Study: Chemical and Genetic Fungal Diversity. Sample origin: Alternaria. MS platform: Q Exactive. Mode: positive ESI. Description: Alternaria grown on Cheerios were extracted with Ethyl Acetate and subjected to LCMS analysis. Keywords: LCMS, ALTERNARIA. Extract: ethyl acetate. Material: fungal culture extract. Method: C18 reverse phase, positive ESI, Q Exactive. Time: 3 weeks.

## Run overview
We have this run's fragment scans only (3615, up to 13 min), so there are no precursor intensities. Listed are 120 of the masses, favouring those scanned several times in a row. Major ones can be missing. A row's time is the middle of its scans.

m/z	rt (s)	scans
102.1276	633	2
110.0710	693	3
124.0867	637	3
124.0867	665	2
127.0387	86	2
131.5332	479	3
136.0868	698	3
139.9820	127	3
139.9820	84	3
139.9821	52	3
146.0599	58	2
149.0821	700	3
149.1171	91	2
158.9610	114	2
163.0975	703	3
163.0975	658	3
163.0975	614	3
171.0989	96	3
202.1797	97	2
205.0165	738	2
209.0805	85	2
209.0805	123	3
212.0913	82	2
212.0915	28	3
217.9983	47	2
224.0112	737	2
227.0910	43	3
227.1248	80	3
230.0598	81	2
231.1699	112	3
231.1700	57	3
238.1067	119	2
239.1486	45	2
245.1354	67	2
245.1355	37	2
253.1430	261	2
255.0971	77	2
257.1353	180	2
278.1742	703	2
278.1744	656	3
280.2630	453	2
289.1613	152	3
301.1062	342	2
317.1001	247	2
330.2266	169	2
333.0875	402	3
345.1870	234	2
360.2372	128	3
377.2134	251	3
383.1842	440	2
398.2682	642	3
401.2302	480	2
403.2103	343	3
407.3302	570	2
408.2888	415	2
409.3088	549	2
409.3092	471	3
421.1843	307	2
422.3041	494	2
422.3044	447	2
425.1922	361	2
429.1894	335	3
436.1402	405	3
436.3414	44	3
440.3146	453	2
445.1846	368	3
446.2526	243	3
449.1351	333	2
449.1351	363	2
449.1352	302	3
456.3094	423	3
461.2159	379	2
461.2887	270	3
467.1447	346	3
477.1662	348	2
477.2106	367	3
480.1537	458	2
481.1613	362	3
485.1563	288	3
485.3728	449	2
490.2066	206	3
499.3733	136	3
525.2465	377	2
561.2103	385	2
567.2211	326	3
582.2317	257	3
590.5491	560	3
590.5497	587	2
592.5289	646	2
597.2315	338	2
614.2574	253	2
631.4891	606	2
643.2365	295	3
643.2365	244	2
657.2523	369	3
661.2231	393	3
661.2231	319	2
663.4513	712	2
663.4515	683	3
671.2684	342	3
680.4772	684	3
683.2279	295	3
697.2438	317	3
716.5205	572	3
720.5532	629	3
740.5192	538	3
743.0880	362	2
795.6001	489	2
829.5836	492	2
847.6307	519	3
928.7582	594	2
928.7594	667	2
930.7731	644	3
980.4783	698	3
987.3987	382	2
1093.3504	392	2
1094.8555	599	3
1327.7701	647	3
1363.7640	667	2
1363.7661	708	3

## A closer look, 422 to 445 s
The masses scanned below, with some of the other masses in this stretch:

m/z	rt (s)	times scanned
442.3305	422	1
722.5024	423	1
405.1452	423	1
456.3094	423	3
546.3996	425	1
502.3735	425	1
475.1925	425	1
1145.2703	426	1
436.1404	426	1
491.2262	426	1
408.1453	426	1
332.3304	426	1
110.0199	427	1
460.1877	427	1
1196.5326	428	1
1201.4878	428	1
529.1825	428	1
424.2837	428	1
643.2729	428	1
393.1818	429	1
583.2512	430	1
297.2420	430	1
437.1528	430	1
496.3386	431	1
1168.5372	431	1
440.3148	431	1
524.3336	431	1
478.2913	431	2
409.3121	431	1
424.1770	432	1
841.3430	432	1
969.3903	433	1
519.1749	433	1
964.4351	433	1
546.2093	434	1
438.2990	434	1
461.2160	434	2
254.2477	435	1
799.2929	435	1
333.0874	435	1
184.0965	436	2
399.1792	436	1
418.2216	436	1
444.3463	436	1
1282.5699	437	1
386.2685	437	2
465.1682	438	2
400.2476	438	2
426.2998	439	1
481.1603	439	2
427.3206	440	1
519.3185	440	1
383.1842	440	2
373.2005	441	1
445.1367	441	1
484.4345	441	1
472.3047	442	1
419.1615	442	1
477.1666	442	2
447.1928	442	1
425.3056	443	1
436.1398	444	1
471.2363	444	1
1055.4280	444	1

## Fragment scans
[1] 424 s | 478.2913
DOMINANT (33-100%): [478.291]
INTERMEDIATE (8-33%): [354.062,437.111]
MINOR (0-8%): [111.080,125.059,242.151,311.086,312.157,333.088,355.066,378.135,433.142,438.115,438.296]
Ion formula C28H41NNaO4+; adduct and structure open. This ion alone may not settle the call.

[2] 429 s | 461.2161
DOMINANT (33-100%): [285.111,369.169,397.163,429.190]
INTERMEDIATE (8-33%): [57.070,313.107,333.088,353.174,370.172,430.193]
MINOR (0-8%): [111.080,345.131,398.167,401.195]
Likely formula C25H32O8 ([M+H]+, ion C25H33O8+). Estimated probability 0.98.
Peak formulas, by exact mass:
57.070 C4H9+
111.080 C7H11O+
285.111 C17H17O4+
313.107 C18H17O5+
345.131 C19H21O6+
353.174 C22H25O4+
369.169 C22H25O5+ (C3H8O3 lost)
397.163 C23H25O6+
401.195 C23H29O6+ (C2H4O2 lost)
429.190 C24H29O7+ (CH4O lost)

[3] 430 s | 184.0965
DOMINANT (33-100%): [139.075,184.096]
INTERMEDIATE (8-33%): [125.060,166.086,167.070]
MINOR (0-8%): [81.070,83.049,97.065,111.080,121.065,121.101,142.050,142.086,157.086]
Likely formula C9H13NO3 ([M+H]+, ion C9H14NO3+). Estimated probability 0.91.
Ranked candidates for C9H13NO3 [M+H]+:
3-Aipta, CC(=O)C1=C(O)C(C(C)C)NC1=O 0.15
not listed 0.85
Peak formulas, by exact mass:
81.070 C6H9+
83.049 C5H7O+
97.065 C6H9O+ (C3H5NO2 lost)
111.080 C7H11O+ (C2H3NO2 lost)
121.065 C8H9O+ (CH5NO2 lost)
125.060 C7H9O2+ (C2H5NO lost)
139.075 C8H11O2+ (CH3NO lost)
142.050 C6H8NO3+ (C3H6 lost)
142.086 C7H12NO2+ (C2H2O lost)
157.086 C8H13O3+ (HCN lost)
166.086 C9H12NO2+ (H2O lost)
167.070 C9H11O3+ (NH3 lost)
184.096 C9H14NO3+ (precursor)

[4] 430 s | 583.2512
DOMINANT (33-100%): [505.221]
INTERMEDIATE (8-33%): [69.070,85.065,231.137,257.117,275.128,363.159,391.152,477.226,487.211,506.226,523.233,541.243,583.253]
Ion formula probably C32H39O10+. Estimated probability 0.62.
Peak formulas, by exact mass:
69.070 C5H9+
85.065 C5H9O+
231.137 C15H19O2+
257.117 C16H17O3+
275.128 C16H19O4+
363.159 C23H23O4+
391.152 C24H23O5+
477.226 C29H33O6+
487.211 C30H31O6+
505.221 C30H33O7+ (C2H6O3 lost)
523.233 C30H35O8+ (C2H4O2 lost)
541.243 C30H37O9+ (C2H2O lost)
583.253 C32H39O10+ (precursor)

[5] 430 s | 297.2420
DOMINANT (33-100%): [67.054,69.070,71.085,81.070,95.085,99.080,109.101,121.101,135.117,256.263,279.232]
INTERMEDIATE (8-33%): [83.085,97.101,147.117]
Ion formula C18H33O3+; adduct and structure open. Estimated probability 1.00.
Peak formulas, by exact mass:
67.054 C5H7+
69.070 C5H9+
71.085 C5H11+
81.070 C6H9+
83.085 C6H11+
95.085 C7H11+
97.101 C7H13+
99.080 C6H11O+
109.101 C8H13+
121.101 C9H13+
135.117 C10H15+
147.117 C11H15+
279.232 C18H31O2+ (H2O lost)

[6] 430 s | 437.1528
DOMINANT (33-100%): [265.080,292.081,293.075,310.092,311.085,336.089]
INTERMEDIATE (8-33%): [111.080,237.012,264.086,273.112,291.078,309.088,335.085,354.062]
By mass alone: 111.080 C7H11O+.

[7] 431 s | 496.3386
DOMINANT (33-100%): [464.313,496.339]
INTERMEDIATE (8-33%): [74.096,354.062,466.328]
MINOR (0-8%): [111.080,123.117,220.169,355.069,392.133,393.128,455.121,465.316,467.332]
Ion formula probably C24H51NO7P+. Estimated probability 0.69.
Peak formulas, by exact mass:
74.096 C4H12N+
111.080 C7H11O+
123.117 C9H15+
220.169 C14H22NO+
464.313 C23H47NO6P+ (CH4O lost)
466.328 C23H49NO6P+ (CH2O lost)
496.339 C24H51NO7P+ (precursor)

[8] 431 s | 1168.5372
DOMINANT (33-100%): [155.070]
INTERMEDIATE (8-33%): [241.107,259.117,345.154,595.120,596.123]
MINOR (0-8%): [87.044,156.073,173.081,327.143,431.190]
By mass alone: 155.070 C8H11O3+, 87.044 C4H7O2+.

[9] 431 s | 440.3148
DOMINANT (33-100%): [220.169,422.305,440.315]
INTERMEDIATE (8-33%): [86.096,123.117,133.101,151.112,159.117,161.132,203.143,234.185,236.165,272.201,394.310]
Ion formula C28H42NO3+; adduct and structure open. Estimated probability 0.99.
Peak formulas, by exact mass:
86.096 C5H12N+
123.117 C9H15+
133.101 C10H13+
151.112 C10H15O+
159.117 C12H15+
161.132 C12H17+
203.143 C14H19O+
220.169 C14H22NO+
234.185 C15H24NO+
236.165 C14H22NO2+
272.201 C18H26NO+
394.310 C27H40NO+ (CH2O2 lost)
422.305 C28H40NO2+ (H2O lost)
440.315 C28H42NO3+ (precursor)

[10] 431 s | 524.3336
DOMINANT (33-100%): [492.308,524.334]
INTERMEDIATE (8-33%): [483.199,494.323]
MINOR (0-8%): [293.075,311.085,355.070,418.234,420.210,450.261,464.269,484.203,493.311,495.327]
Losses from the precursor: CH2O to 494.323, CH4O to 492.308.

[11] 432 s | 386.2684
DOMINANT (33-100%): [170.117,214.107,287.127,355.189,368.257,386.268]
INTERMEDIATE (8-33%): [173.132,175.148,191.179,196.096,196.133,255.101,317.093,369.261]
Likely formula C24H35NO3 ([M+H]+, ion C24H36NO3+).

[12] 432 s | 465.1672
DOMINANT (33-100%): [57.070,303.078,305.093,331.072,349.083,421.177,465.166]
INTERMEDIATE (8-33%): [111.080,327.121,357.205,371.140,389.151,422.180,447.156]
Ion formula probably C24H30ClO7+. This ion alone may not settle the call. Estimated probability 0.79.
Peak formulas, by exact mass:
57.070 C4H9+
111.080 C7H11O+
303.078 C17H16ClO3+
305.093 C17H18ClO3+
331.072 C18H16ClO4+
349.083 C18H18ClO5+
357.205 C22H29O4+
371.140 C22H24ClO3+ (C2H6O4 lost)
389.151 C22H26ClO4+ (C2H4O3 lost)
421.177 C23H30ClO5+ (CO2 lost)
447.156 C24H28ClO6+ (H2O lost)
465.166 C24H30ClO7+ (precursor)

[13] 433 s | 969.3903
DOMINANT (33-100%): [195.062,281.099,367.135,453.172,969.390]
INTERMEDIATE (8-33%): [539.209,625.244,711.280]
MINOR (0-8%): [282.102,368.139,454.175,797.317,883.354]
Likely formula C44H66O22 ([M+Na]+, ion C44H66NaO22+). Estimated probability 0.89.
Ranked candidates for C44H66O22 [M+Na]+:
CC1CC(=O)OC(C)CC(=O)OC(C)CC(=O)OC(C)CC(=O)OC(C)CC(=O)OC(C)CC(=O)OC(C)CC(=O)OC(C)CC(=O)OC(C)CC(=O)OC(C)CC(=O)OC(C)CC(=O)O1 (in silico) 0.20
not listed 0.80
Peak formulas, by exact mass:
195.062 C8H12NaO4+
281.099 C12H18NaO6+
367.135 C16H24NaO8+
453.172 C20H30NaO10+
539.209 C24H36NaO12+
625.244 C28H42NaO14+
711.280 C32H48NaO16+
797.317 C36H54NaO18+
969.390 C44H66NaO22+ (precursor)

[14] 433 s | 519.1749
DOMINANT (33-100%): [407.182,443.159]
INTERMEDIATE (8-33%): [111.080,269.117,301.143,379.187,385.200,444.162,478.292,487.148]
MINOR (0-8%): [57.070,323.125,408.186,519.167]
By mass alone: 111.080 C7H11O+, 57.070 C4H9+.

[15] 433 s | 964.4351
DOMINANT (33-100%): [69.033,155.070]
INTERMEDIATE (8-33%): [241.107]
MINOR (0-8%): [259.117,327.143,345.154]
Comes out with scan 13, and the two masses fit one molecule, C44H66O22, as [M+Na]+ there and [M+NH4]+ here. That would make the ion C44H70NO22+.
Peak formulas, by exact mass:
69.033 C4H5O+
155.070 C8H11O3+
241.107 C12H17O5+
259.117 C12H19O6+
327.143 C16H23O7+
345.154 C16H25O8+

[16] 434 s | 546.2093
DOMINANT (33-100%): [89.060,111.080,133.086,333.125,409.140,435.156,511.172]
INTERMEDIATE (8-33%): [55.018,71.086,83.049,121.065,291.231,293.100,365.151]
Losses from the precursor: H2O + NH3 to 511.172. By mass alone: 133.086 C6H13O3+, 121.065 C8H9O+, 111.080 C7H11O+, 89.060 C4H9O2+, 83.049 C5H7O+, 71.086 C5H11+, 55.018 C3H3O+. Possible markers: 133.086 (polyethylene glycol unit), 89.060 (polyethylene glycol unit). Candidate ion formulas, none certain: C29H33NNaO8+, score 0.17.

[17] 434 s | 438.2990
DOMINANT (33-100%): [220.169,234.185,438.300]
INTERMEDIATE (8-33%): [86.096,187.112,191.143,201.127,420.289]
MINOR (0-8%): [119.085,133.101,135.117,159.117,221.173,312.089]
Ion formula C28H40NO3+; adduct and structure open. Estimated probability 0.98.
Peak formulas, by exact mass:
86.096 C5H12N+
119.085 C9H11+
133.101 C10H13+
135.117 C10H15+
159.117 C12H15+
187.112 C13H15O+
191.143 C13H19O+
201.127 C14H17O+
220.169 C14H22NO+
234.185 C15H24NO+
420.289 C28H38NO2+ (H2O lost)
438.300 C28H40NO3+ (precursor)

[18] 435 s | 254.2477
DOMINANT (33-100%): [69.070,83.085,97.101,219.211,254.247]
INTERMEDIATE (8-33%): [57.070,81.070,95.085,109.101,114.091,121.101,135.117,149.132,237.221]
Likely formula C16H31NO ([M+H]+, ion C16H32NO+). Estimated probability 0.75. Likely class: Fatty Acyls.
Peak formulas, by exact mass:
57.070 C4H9+
69.070 C5H9+
81.070 C6H9+
83.085 C6H11+
95.085 C7H11+
97.101 C7H13+
109.101 C8H13+
114.091 C6H12NO+
121.101 C9H13+
135.117 C10H15+
219.211 C16H27+ (H2O + NH3 lost)
237.221 C16H29O+ (NH3 lost)
254.247 C16H32NO+ (precursor)

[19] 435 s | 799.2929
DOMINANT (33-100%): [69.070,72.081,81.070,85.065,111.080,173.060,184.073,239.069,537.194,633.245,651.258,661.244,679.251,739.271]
Losses from the precursor: C2H4O2 to 739.271. By mass alone: 111.080 C7H11O+, 85.065 C5H9O+, 81.070 C6H9+, 72.081 C4H10N+, 69.070 C5H9+.

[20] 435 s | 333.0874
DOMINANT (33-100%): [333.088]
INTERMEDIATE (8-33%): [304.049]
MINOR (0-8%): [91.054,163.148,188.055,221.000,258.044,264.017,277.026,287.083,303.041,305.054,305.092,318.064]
Reads as metal adduct ion. Estimated probability 0.68.

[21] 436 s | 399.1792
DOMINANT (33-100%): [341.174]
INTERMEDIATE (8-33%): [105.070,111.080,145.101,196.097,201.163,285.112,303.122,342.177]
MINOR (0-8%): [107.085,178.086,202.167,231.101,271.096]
Ion formula probably C23H27O6+. Estimated probability 0.81.
Peak formulas, by exact mass:
105.070 C8H9+
107.085 C8H11+
111.080 C7H11O+
145.101 C11H13+
201.163 C15H21+
231.101 C14H15O3+
271.096 C16H15O4+
285.112 C17H17O4+
303.122 C17H19O5+ (C6H8O lost)
341.174 C21H25O4+ (C2H2O2 lost)

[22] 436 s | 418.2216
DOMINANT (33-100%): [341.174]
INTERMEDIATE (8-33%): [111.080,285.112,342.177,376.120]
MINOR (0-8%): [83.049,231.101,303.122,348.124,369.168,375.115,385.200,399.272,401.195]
Ion formula probably C23H32NO6+. Estimated probability 0.84.
Peak formulas, by exact mass:
83.049 C5H7O+
111.080 C7H11O+
285.112 C17H17O4+
303.122 C17H19O5+
341.174 C21H25O4+ (C2H7NO2 lost)
369.168 C22H25O5+
401.195 C23H29O6+ (NH3 lost)

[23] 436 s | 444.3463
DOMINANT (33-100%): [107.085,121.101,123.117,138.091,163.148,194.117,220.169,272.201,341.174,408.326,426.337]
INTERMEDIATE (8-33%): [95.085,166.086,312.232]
Ion formula C28H46NO3+; adduct and structure open. Estimated probability 0.99.
Peak formulas, by exact mass:
95.085 C7H11+
107.085 C8H11+
121.101 C9H13+
123.117 C9H15+
138.091 C8H12NO+
163.148 C12H19+
166.086 C9H12NO2+
194.117 C11H16NO2+
220.169 C14H22NO+
272.201 C18H26NO+
312.232 C21H30NO+
408.326 C28H42NO+ (2 H2O lost)
426.337 C28H44NO2+ (H2O lost)

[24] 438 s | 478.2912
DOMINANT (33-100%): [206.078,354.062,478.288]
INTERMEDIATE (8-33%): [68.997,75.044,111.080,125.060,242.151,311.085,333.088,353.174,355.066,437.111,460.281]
Losses from the precursor: H2O to 460.281. By mass alone: 125.060 C7H9O2+, 111.080 C7H11O+, 75.044 C3H7O2+.

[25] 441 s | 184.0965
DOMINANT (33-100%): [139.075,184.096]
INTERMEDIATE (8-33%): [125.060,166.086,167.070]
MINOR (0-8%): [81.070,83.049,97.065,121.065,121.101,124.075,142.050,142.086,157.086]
Ion formula C9H14NO3+; adduct and structure open. Estimated probability 1.00.
Peak formulas, by exact mass:
81.070 C6H9+
83.049 C5H7O+
97.065 C6H9O+ (C3H5NO2 lost)
121.065 C8H9O+ (CH5NO2 lost)
124.075 C7H10NO+ (C2H4O2 lost)
125.060 C7H9O2+ (C2H5NO lost)
139.075 C8H11O2+ (CH3NO lost)
142.050 C6H8NO3+ (C3H6 lost)
142.086 C7H12NO2+ (C2H2O lost)
157.086 C8H13O3+ (HCN lost)
166.086 C9H12NO2+ (H2O lost)
167.070 C9H11O3+ (NH3 lost)
184.096 C9H14NO3+ (precursor)

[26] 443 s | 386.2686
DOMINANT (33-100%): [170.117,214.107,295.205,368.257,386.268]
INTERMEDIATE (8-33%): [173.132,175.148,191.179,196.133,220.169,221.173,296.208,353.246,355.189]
Likely formula C24H35NO3 ([M+H]+, ion C24H36NO3+). Estimated probability 0.87.
Peak formulas, by exact mass:
170.117 C9H16NO2+
173.132 C13H17+
175.148 C13H19+
191.179 C14H23+
196.133 C11H18NO2+
220.169 C14H22NO+
295.205 C21H27O+ (C3H9NO2 lost)
368.257 C24H34NO2+ (H2O lost)
386.268 C24H36NO3+ (precursor)

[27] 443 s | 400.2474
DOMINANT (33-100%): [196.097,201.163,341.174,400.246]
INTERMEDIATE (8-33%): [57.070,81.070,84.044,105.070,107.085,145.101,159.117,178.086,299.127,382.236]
[M+H]+ of C24H33NO4. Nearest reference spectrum Altersetin, CC=CC=CC1C=CC2CC(C)CCC2C1(C)C(O)=C1C(=O)C(C(C)O)N=C1O; the fit is partial, so an isomer is as likely. Alternative with the same formula: CC=CC=CC1C=CC2CC(C)CCC2C1(C)C(=O)c1c(O)[nH]c(C(C)O)c1O.
Peak formulas, by exact mass:
81.070 C6H9+
84.044 C4H6NO+
105.070 C8H9+
107.085 C8H11+
145.101 C11H13+
159.117 C12H15+
178.086 C10H12NO2+
196.097 C10H14NO3+
201.163 C15H21+
382.236 C24H32NO3+ (H2O lost)
400.246 C24H34NO4+ (precursor)

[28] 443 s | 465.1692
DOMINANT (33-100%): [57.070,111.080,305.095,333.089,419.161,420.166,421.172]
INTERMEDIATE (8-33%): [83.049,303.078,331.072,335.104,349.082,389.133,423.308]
By mass alone: 111.080 C7H11O+, 83.049 C5H7O+, 57.070 C4H9+.

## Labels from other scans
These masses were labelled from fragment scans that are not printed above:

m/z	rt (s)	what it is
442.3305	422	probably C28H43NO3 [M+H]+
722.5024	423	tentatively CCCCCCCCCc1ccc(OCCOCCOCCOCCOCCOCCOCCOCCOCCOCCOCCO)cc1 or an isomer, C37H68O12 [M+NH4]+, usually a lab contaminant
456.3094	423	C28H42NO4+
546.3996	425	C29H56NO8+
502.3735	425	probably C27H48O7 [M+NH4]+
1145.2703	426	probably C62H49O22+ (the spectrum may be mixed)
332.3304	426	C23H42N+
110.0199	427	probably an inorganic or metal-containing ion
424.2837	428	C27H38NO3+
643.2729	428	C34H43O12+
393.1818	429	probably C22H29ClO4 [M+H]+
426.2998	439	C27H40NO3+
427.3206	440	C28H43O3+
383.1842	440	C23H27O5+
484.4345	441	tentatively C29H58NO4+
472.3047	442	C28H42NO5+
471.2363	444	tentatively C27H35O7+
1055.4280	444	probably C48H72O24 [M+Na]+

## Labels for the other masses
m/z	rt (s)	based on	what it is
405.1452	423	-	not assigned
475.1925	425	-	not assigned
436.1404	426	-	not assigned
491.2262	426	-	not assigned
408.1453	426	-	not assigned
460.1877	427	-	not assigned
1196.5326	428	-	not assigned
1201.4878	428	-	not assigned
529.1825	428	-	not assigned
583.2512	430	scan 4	tentatively C32H39O10+
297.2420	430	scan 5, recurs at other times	C18H33O3+ (perhaps background, or a peak's tail)
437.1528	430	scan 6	not assigned
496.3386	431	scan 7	tentatively C24H51NO7P+
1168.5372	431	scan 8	not assigned
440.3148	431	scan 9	C28H42NO3+
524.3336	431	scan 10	not assigned
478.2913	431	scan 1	probably C28H41NNaO4+
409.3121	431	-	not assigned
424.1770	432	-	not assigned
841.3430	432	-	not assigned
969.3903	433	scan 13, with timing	probably [M+Na]+ of the molecule that gives 964.4351 (C44H66O22)
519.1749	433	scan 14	not assigned
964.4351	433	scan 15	probably C44H66O22 [M+NH4]+
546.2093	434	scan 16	not assigned
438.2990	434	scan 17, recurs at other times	C28H40NO3+ (perhaps background, or a peak's tail)
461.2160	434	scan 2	probably C25H32O8 [M+H]+
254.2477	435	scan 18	probably C16H31NO [M+H]+
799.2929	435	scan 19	not assigned
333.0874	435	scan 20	probably a metal adduct ion
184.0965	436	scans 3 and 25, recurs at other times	probably C9H13NO3 [M+H]+ (perhaps background, or a peak's tail)
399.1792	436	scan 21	tentatively C23H27O6+
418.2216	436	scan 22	tentatively C23H32NO6+
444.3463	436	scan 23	C28H46NO3+
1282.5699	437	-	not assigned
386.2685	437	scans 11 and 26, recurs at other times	probably C24H35NO3 [M+H]+ (perhaps background, or a peak's tail)
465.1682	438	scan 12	tentatively C24H30ClO7+
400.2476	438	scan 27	tentatively Altersetin or an isomer, C24H33NO4 [M+H]+
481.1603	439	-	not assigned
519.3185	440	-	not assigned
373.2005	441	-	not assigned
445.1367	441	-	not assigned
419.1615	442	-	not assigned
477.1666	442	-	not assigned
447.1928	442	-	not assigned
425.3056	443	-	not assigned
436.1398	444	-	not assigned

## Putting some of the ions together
- At 433 s, 2 masses probably come from one molecule, C44H66O22: 964.4351 [M+NH4]+ and 969.3903 [M+Na]+.